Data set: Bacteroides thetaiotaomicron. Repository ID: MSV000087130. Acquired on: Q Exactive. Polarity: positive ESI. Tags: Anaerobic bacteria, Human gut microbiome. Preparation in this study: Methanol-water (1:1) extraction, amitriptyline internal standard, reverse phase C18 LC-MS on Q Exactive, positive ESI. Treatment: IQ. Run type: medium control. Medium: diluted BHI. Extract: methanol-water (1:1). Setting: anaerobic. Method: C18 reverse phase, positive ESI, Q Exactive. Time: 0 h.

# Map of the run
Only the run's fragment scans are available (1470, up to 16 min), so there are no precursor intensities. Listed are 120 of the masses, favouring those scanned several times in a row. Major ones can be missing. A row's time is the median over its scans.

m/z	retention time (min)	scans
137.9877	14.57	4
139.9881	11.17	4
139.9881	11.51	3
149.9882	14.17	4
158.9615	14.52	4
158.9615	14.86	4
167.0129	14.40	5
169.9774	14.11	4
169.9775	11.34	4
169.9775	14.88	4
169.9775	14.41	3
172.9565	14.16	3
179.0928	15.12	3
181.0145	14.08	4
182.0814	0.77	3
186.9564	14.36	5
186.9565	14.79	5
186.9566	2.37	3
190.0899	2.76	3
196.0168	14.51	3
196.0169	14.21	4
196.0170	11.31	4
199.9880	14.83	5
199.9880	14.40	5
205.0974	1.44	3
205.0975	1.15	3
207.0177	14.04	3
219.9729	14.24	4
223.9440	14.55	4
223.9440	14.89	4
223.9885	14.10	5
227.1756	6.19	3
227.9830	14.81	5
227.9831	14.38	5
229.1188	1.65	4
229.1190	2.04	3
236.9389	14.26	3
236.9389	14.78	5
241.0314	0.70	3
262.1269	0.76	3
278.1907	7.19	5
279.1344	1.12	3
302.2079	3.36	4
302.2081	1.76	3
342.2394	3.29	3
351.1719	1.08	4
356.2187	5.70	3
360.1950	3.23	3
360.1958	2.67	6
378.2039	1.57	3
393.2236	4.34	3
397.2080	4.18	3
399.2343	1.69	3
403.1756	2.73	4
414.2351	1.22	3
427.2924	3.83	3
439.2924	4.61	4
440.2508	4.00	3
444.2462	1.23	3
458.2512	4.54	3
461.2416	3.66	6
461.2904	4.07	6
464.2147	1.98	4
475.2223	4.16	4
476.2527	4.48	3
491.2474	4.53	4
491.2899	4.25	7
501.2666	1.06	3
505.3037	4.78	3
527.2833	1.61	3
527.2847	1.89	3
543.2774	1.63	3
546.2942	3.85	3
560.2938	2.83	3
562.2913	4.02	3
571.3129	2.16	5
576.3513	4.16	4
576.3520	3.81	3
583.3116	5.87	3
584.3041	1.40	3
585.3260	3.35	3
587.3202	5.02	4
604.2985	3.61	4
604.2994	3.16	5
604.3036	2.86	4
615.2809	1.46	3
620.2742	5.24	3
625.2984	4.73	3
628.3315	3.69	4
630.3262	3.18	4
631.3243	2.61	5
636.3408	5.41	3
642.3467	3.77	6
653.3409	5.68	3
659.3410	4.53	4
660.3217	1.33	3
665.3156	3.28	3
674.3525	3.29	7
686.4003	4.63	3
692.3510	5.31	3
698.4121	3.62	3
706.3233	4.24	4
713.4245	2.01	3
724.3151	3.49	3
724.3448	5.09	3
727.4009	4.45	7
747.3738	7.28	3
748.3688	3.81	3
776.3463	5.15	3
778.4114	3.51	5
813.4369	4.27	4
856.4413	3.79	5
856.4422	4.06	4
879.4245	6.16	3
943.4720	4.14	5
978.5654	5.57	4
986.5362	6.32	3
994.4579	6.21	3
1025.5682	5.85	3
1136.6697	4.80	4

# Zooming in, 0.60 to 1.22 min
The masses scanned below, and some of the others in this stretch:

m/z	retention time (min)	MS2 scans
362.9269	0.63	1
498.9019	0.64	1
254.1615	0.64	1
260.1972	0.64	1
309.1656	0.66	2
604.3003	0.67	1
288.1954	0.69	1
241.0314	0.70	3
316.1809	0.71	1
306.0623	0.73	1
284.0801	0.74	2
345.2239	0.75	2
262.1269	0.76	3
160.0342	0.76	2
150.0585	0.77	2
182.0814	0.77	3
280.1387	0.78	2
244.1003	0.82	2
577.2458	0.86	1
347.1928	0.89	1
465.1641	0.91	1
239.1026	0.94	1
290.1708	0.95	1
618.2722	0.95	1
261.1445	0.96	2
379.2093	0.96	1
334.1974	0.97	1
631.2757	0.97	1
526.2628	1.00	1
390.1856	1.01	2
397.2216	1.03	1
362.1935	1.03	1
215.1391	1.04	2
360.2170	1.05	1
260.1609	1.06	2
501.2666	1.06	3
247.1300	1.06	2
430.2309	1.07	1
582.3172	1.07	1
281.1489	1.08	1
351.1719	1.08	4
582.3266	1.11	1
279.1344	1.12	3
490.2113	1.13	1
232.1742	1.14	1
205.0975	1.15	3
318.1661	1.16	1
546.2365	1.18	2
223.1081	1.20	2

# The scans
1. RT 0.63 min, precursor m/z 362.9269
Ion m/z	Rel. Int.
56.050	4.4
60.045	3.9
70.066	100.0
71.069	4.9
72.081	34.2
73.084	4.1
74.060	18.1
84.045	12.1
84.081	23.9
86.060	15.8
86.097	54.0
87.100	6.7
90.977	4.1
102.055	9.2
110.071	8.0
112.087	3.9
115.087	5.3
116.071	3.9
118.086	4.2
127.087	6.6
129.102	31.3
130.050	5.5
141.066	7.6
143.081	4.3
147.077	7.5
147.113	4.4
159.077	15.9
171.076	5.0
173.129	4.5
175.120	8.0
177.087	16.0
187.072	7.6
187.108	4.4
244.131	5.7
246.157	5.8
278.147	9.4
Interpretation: Reads as salt cluster ion. A better scan would help confirm this.

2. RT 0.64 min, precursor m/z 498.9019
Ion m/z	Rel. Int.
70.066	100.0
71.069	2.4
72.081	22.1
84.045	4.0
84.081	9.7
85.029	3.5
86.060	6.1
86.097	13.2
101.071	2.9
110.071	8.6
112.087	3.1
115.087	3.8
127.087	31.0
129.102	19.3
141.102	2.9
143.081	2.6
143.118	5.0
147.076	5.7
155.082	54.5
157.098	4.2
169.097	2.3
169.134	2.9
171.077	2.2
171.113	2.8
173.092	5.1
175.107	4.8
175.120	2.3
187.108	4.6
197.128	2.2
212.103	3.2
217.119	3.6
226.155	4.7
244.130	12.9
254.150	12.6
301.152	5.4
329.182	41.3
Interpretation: Reads as salt cluster ion. A better scan would help confirm this.

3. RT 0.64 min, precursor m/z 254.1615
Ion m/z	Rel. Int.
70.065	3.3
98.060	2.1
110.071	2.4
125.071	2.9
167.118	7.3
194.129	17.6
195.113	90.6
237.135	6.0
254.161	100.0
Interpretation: Tentatively Verpacamide A, NC(N)=NCCCC1NC(=O)C2CCCN2C1=O or a related isomer (C11H19N5O2, [M+H]+). Likely class: Carboxylic acids and derivatives.
Fragment ions:
167.118 C9H15N2O+ loss of C2H5N3O
194.129 C10H16N3O+ loss of CH4N2O
195.113 C10H15N2O2+ loss of CH5N3
237.135 C11H17N4O2+ loss of NH3
254.161 C11H20N5O2+ precursor

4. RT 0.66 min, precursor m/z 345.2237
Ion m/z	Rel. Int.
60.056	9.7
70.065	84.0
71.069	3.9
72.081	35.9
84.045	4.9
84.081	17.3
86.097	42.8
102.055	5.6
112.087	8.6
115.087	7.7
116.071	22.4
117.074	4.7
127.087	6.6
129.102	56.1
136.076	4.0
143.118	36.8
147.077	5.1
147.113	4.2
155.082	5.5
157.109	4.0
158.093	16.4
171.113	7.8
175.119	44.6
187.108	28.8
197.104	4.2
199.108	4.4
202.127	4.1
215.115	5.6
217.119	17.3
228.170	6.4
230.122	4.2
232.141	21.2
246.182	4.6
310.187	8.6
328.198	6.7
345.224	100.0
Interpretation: Tentatively Gly-Ile-Arg, CCC(C)C(NC(=O)CN)C(=O)NC(CCCN=C(N)N)C(=O)O or a related isomer (C14H28N6O4, [M+H]+). Likely class: Polypeptides.
Fragment ions:
70.065 C4H8N+
72.081 C4H10N+
84.045 C4H6NO+
84.081 C5H10N+
86.097 C5H12N+
102.055 C4H8NO2+
112.087 C5H10N3+
115.087 C5H11N2O+
116.071 C5H10NO2+
127.087 C6H11N2O+
129.102 C6H13N2O+
136.076 C8H10NO+
143.118 C7H15N2O+
147.077 C5H11N2O3+ loss of C9H18N4O
147.113 C6H15N2O2+ loss of C8H14N4O2
155.082 C7H11N2O2+ loss of C7H18N4O2
157.109 C6H13N4O+ loss of C8H16N2O3
158.093 C6H12N3O2+ loss of C8H17N3O2
171.113 C8H15N2O2+ loss of C6H14N4O2
175.119 C6H15N4O2+ loss of C8H14N2O2
187.108 C8H15N2O3+ loss of C6H14N4O
197.104 C8H13N4O2+ loss of C6H16N2O2
199.108 C9H15N2O3+ loss of C5H14N4O
215.115 C8H15N4O3+ loss of C6H14N2O
217.119 C9H17N2O4+ loss of C5H12N4
228.170 C11H22N3O2+ loss of C3H7N3O2
232.141 C8H18N5O3+ loss of C6H11NO
246.182 C11H24N3O3+ loss of C3H5N3O
310.187 C14H24N5O3+ loss of H2O + NH3
328.198 C14H26N5O4+ loss of NH3
345.224 C14H29N6O4+ precursor

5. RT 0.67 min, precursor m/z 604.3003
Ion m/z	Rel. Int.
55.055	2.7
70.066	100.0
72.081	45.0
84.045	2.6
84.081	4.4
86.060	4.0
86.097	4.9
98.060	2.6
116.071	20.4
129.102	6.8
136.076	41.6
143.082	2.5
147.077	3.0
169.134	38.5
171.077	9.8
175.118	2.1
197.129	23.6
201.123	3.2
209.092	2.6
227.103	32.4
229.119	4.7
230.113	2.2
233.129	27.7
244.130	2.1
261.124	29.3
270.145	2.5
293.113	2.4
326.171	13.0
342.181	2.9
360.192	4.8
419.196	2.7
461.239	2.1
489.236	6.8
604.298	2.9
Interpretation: [M+H]+ of C29H41N5O9; probably beta-casochemotide-1, CC(C)C(NC(=O)C1CCCN1C(=O)C(N)Cc1ccc(O)cc1)C(=O)NC(CCC(=O)O)C(=O)N1CCCC1C(=O)O or a near isomer. Likely class: Polypeptides.
Fragment ions:
70.066 C4H8N+
72.081 C4H10N+
84.081 C5H10N+
86.097 C5H12N+
116.071 C5H10NO2+
129.102 C6H13N2O+
136.076 C8H10NO+
169.134 C9H17N2O+
171.077 C7H11N2O3+
197.129 C10H17N2O2+
227.103 C10H15N2O4+
229.119 C10H17N2O4+
233.129 C13H17N2O2+
261.124 C14H17N2O3+
326.171 C15H24N3O5+
360.192 C19H26N3O4+
604.298 C29H42N5O9+ precursor

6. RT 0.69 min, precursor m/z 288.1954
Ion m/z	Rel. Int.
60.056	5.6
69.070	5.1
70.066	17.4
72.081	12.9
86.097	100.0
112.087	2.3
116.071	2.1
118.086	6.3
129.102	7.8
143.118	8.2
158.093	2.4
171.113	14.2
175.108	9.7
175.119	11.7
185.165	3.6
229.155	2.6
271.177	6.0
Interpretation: Low-mass fragments fit 118.086 C5H12NO2+, 86.097 C5H12N+, 72.081 C4H10N+, 70.066 C4H8N+, 69.070 C5H9+. Tentative formulas, best first: C18H26NO2+ 0.25. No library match.

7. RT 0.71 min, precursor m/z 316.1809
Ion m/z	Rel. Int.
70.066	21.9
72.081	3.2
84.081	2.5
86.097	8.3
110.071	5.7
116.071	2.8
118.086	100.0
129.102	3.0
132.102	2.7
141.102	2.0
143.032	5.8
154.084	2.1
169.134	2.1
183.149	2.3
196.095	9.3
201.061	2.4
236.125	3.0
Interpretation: Low-mass fragments fit 110.071 C5H8N3+, 86.097 C5H12N+, 70.066 C4H8N+. No formula scored well. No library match.

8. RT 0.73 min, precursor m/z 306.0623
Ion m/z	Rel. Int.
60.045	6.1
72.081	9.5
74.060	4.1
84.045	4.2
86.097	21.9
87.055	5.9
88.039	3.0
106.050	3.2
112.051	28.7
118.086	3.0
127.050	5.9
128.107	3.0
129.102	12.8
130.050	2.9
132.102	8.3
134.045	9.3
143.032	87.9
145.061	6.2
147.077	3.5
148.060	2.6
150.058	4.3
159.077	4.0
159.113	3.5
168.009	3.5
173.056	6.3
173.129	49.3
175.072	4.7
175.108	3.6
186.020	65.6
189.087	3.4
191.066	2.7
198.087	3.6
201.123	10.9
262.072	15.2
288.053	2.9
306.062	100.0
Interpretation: Ion formula probably C9H17NNaO7S+.
Fragment ions:
60.045 C2H6NO+
72.081 C4H10N+
74.060 C3H8NO+
84.045 C4H6NO+
86.097 C5H12N+
132.102 C6H14NO2+ loss of C3H3NaO5S
134.045 C4H8NO4+ loss of C5H9NaO3S
143.032 C4H8NaO4+ loss of C5H9NO3S
150.058 C5H12NO2S+ loss of C4H5NaO5
186.020 C5H9NNaO3S+ loss of C4H8O4
262.072 C8H17NNaO5S+ loss of CO2
306.062 C9H17NNaO7S+ precursor

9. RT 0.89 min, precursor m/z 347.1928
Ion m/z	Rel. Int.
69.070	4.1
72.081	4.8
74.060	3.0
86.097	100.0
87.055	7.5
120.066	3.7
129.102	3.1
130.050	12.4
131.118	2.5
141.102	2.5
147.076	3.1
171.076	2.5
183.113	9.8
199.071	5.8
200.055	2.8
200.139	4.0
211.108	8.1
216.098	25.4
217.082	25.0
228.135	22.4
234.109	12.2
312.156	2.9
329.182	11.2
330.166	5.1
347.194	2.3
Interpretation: Tentatively Ile-Asn-Thr, CCC(C)C(N)C(=O)NC(CC(N)=O)C(=O)NC(C(=O)O)C(C)O or a related isomer (C14H26N4O6, [M+H]+). Likely class: Polypeptides.
Structure candidates for C14H26N4O6 [M+H]+, most likely first:
Ile-Asn-Thr, CCC(C)C(N)C(=O)NC(CC(N)=O)C(=O)NC(C(=O)O)C(C)O (0.42)
Leu-Asn-Thr, CC(C)CC(N)C(=O)NC(CC(N)=O)C(=O)NC(C(=O)O)C(C)O (0.07)
not listed (0.51)
Fragment ions:
69.070 C5H9+
72.081 C4H10N+
86.097 C5H12N+
87.055 C3H7N2O+
130.050 C5H8NO3+
183.113 C9H15N2O2+ loss of C5H12N2O4
199.071 C8H11N2O4+ loss of C6H16N2O2
211.108 C10H15N2O3+ loss of C4H12N2O3
216.098 C8H14N3O4+ loss of C6H13NO2
217.082 C8H13N2O5+ loss of C6H14N2O
228.135 C10H18N3O3+ loss of C4H9NO3
234.109 C8H16N3O5+ loss of C6H11NO
329.182 C14H25N4O5+ loss of H2O
330.166 C14H24N3O6+ loss of NH3
347.194 C14H27N4O6+ precursor

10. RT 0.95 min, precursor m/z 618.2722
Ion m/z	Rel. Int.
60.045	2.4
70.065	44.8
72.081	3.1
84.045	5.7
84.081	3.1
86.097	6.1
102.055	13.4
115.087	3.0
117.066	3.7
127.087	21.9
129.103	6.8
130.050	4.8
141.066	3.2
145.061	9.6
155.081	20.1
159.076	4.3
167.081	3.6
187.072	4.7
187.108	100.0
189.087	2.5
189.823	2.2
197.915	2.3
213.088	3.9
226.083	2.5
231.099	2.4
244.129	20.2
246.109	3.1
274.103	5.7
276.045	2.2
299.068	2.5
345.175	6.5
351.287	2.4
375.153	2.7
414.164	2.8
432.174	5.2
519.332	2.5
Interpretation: Ion formula probably C24H40N7O12+.
Fragment ions:
70.065 C4H8N+
84.045 C4H6NO+
86.097 C5H12N+
102.055 C4H8NO2+
127.087 C6H11N2O+
129.103 C6H13N2O+
130.050 C5H8NO3+
145.061 C5H9N2O3+
155.081 C7H11N2O2+
159.076 C6H11N2O3+
187.108 C8H15N2O3+
244.129 C10H18N3O4+
274.103 C10H16N3O6+
345.175 C13H29O10+
432.174 C16H26N5O9+ loss of C8H14N2O3

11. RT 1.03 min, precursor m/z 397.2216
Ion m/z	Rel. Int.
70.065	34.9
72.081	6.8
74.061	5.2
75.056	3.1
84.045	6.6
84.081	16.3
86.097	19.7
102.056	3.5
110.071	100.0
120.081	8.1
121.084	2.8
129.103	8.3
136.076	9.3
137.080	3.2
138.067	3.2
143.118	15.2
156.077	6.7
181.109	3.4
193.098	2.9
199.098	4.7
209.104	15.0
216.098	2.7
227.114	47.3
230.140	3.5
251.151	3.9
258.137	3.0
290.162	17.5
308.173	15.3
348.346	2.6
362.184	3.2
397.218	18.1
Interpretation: Likely formula C17H28N6O5 ([M+H]+, ion C17H29N6O5+). Likely class: Polypeptides.
Fragment ions:
70.065 C4H8N+
72.081 C4H10N+
74.061 C3H8NO+
84.045 C4H6NO+
84.081 C5H10N+
86.097 C5H12N+
110.071 C5H8N3+
120.081 C8H10N+
129.103 C6H13N2O+
136.076 C8H10NO+
143.118 C7H15N2O+
156.077 C6H10N3O2+
209.104 C9H13N4O2+ loss of C8H16N2O3
227.114 C9H15N4O3+ loss of C8H14N2O2
290.162 C14H20N5O2+ loss of C3H9NO3
308.173 C14H22N5O3+ loss of C3H7NO2
397.218 C17H29N6O5+ precursor

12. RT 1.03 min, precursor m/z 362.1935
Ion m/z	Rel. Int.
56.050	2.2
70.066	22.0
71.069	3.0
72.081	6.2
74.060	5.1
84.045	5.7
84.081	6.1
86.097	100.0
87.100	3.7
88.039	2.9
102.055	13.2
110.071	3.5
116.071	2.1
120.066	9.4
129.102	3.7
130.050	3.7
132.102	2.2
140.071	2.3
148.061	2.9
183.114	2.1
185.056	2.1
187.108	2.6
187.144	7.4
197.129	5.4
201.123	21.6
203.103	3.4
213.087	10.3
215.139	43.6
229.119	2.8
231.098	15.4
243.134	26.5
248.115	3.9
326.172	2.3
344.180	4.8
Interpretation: Tentatively Ile-Glu-Thr, CCC(C)C(N)C(=O)NC(CCC(=O)O)C(=O)NC(C(=O)O)C(C)O or a related isomer (C15H27N3O7, [M+H]+).
Structure candidates for C15H27N3O7 [M+H]+, most likely first:
Ile-Glu-Thr, CCC(C)C(N)C(=O)NC(CCC(=O)O)C(=O)NC(C(=O)O)C(C)O (0.42)
Leu-Glu-Thr, CC(C)CC(N)C(=O)NC(CCC(=O)O)C(=O)NC(C(=O)O)C(C)O (0.07)
not listed (0.51)
Fragment ions:
70.066 C4H8N+
72.081 C4H10N+
74.060 C3H8NO+
84.045 C4H6NO+
84.081 C5H10N+
86.097 C5H12N+
102.055 C4H8NO2+
120.066 C4H10NO3+
187.144 C9H19N2O2+ loss of C6H9NO5
197.129 C10H17N2O2+ loss of C5H11NO5
201.123 C9H17N2O3+ loss of C6H11NO4
213.087 C9H13N2O4+ loss of C6H15NO3
215.139 C10H19N2O3+ loss of C5H9NO4
231.098 C9H15N2O5+ loss of C6H13NO2
243.134 C11H19N2O4+ loss of C4H9NO3

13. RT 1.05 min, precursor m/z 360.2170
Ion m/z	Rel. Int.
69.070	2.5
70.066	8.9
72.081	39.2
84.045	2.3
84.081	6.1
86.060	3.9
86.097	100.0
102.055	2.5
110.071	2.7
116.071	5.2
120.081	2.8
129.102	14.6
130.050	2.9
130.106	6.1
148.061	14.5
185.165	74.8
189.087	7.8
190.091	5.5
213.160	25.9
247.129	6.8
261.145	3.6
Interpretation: Low-mass fragments fit 148.061 C5H10NO4+, 129.102 C6H13N2O+, 116.071 C5H10NO2+, 86.097 C5H12N+, 84.081 C5H10N+, 72.081 C4H10N+, 70.066 C4H8N+. No formula scored well. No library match.

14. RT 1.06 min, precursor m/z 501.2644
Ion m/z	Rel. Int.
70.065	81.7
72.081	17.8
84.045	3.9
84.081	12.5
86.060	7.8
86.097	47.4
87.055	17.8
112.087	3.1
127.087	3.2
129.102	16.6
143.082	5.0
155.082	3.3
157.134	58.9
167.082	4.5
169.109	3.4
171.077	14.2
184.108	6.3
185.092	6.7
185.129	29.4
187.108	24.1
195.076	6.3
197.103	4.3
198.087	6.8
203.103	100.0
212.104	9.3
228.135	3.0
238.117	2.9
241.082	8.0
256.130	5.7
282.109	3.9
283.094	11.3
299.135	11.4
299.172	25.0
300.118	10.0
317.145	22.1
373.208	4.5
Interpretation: Low-mass fragments fit 171.077 C7H11N2O3+, 157.134 C8H17N2O+, 143.082 C6H11N2O2+, 129.102 C6H13N2O+, 87.055 C3H7N2O+, 86.097 C5H12N+, 86.060 C4H8NO+, 84.081 C5H10N+, 72.081 C4H10N+, 70.065 C4H8N+. No formula scored well. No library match.

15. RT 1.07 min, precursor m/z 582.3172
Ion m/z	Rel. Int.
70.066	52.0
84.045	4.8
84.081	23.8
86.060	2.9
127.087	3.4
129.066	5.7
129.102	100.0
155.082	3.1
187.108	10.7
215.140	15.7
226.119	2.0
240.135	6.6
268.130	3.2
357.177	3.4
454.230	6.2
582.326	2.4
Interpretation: Low-mass fragments fit 129.102 C6H13N2O+, 129.066 C5H9N2O2+, 84.081 C5H10N+, 70.066 C4H8N+. No formula scored well. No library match.

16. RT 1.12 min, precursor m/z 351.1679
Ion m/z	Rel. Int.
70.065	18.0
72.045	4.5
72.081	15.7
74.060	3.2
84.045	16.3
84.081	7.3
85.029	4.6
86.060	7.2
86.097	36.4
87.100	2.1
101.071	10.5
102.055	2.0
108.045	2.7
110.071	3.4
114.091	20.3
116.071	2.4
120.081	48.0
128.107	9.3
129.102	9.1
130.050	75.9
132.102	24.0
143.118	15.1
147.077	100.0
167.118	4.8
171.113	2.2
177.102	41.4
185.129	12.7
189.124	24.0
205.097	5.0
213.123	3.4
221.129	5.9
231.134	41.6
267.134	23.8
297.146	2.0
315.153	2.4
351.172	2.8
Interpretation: [M+H]+ of C16H22N4O5; probably Gly-Phe-Gln, NCC(=O)NC(Cc1ccccc1)C(=O)NC(CCC(N)=O)C(=O)O or a near isomer. Likely class: Carboxylic acids and derivatives.
Fragment ions:
70.065 C4H8N+
72.045 C3H6NO+
72.081 C4H10N+
84.045 C4H6NO+
84.081 C5H10N+
85.029 C4H5O2+
86.060 C4H8NO+
86.097 C5H12N+
101.071 C4H9N2O+
114.091 C6H12NO+
120.081 C8H10N+
128.107 C7H14NO+
129.102 C6H13N2O+
130.050 C5H8NO3+
132.102 C6H14NO2+
143.118 C7H15N2O+
147.077 C5H11N2O3+
167.118 C9H15N2O+ loss of C7H8N2O4
177.102 C10H13N2O+ loss of C6H10N2O4
185.129 C9H17N2O2+ loss of C7H6N2O3
189.124 C8H17N2O3+ loss of C8H6N2O2
205.097 C11H13N2O2+ loss of C5H10N2O3
221.129 C12H17N2O2+ loss of C4H6N2O3
231.134 C10H19N2O4+ loss of C6H4N2O
267.134 C13H19N2O4+ loss of C3H4N2O

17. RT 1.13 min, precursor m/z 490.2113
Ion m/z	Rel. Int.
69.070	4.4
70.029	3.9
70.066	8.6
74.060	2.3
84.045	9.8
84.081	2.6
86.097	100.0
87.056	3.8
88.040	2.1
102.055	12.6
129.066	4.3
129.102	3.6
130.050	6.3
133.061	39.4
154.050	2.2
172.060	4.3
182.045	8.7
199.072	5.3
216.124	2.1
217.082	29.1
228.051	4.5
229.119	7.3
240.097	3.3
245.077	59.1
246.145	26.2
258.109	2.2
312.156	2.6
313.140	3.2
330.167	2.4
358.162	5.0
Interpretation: Probably not a sample metabolite as such: magnesium adduct ion, MgC18H34N4O10+.

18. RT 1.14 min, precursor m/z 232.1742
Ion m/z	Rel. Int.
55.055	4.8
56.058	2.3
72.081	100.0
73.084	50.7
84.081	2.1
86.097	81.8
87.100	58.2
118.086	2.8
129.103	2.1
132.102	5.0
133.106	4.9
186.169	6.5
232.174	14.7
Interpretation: Low-mass fragments fit 86.097 C5H12N+, 72.081 C4H10N+. No formula scored well. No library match.

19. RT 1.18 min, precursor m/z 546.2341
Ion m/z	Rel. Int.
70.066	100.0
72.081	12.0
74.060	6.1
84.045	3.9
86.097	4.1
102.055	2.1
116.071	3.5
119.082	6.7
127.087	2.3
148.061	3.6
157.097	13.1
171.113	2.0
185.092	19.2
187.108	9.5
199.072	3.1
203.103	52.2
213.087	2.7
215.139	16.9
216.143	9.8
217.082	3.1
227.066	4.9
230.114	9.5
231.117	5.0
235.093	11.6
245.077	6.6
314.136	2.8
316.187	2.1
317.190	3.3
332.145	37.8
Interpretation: Low-mass fragments fit 157.097 C7H13N2O2+, 119.082 C4H11N2O2+, 74.060 C3H8NO+, 72.081 C4H10N+, 70.066 C4H8N+. No formula scored well. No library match.

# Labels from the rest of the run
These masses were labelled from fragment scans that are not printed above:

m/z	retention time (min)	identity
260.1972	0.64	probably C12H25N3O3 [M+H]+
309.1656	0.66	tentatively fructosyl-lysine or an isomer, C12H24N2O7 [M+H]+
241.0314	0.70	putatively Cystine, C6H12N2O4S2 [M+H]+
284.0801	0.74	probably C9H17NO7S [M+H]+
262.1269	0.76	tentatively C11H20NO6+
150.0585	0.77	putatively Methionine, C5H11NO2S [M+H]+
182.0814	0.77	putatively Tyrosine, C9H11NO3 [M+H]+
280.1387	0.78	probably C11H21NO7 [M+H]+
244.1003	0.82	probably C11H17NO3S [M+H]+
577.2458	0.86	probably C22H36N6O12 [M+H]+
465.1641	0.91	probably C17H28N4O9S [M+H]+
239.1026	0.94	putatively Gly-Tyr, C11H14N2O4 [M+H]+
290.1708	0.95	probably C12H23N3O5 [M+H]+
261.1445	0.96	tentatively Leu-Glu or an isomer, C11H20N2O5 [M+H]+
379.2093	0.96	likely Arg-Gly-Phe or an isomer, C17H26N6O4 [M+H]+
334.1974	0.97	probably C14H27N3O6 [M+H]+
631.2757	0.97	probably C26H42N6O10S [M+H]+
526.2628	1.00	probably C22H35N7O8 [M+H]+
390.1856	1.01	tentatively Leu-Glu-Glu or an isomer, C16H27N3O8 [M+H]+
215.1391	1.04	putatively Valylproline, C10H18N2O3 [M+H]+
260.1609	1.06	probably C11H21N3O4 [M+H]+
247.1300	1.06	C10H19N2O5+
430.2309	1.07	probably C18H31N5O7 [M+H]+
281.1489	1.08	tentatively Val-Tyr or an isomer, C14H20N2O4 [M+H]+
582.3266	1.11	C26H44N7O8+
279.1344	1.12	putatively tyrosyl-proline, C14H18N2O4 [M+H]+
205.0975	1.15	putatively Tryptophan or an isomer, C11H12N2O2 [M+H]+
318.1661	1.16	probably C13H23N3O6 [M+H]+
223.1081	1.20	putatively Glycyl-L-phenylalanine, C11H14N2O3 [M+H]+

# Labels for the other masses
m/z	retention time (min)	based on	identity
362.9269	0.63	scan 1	probably a salt cluster ion
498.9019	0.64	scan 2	probably a salt cluster ion
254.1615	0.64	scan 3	tentatively Verpacamide A or an isomer, C11H19N5O2 [M+H]+
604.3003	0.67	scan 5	likely beta-casochemotide-1 or an isomer, C29H41N5O9 [M+H]+
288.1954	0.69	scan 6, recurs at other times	unknown (perhaps background, or a peak's tail)
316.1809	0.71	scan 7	unknown
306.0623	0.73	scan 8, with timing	probably [M+Na]+ of the molecule that gives 284.0801 (C9H17NO7S)
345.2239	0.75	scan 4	tentatively Gly-Ile-Arg or an isomer, C14H28N6O4 [M+H]+
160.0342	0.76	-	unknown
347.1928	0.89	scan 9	tentatively Ile-Asn-Thr or an isomer, C14H26N4O6 [M+H]+
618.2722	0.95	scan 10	tentatively C24H40N7O12+
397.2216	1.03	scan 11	probably C17H28N6O5 [M+H]+
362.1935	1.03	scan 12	tentatively Ile-Glu-Thr or an isomer, C15H27N3O7 [M+H]+
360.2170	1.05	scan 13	unknown
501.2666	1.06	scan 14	unknown
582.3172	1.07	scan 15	unknown
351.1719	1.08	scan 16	likely Gly-Phe-Gln or an isomer, C16H22N4O5 [M+H]+
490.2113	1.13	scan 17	probably a magnesium adduct ion
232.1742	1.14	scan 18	unknown
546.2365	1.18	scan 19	unknown

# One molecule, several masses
- At 0.74 min, 2 masses probably come from one molecule, C9H17NO7S: 284.0801 [M+H]+ and 306.0623 [M+Na]+.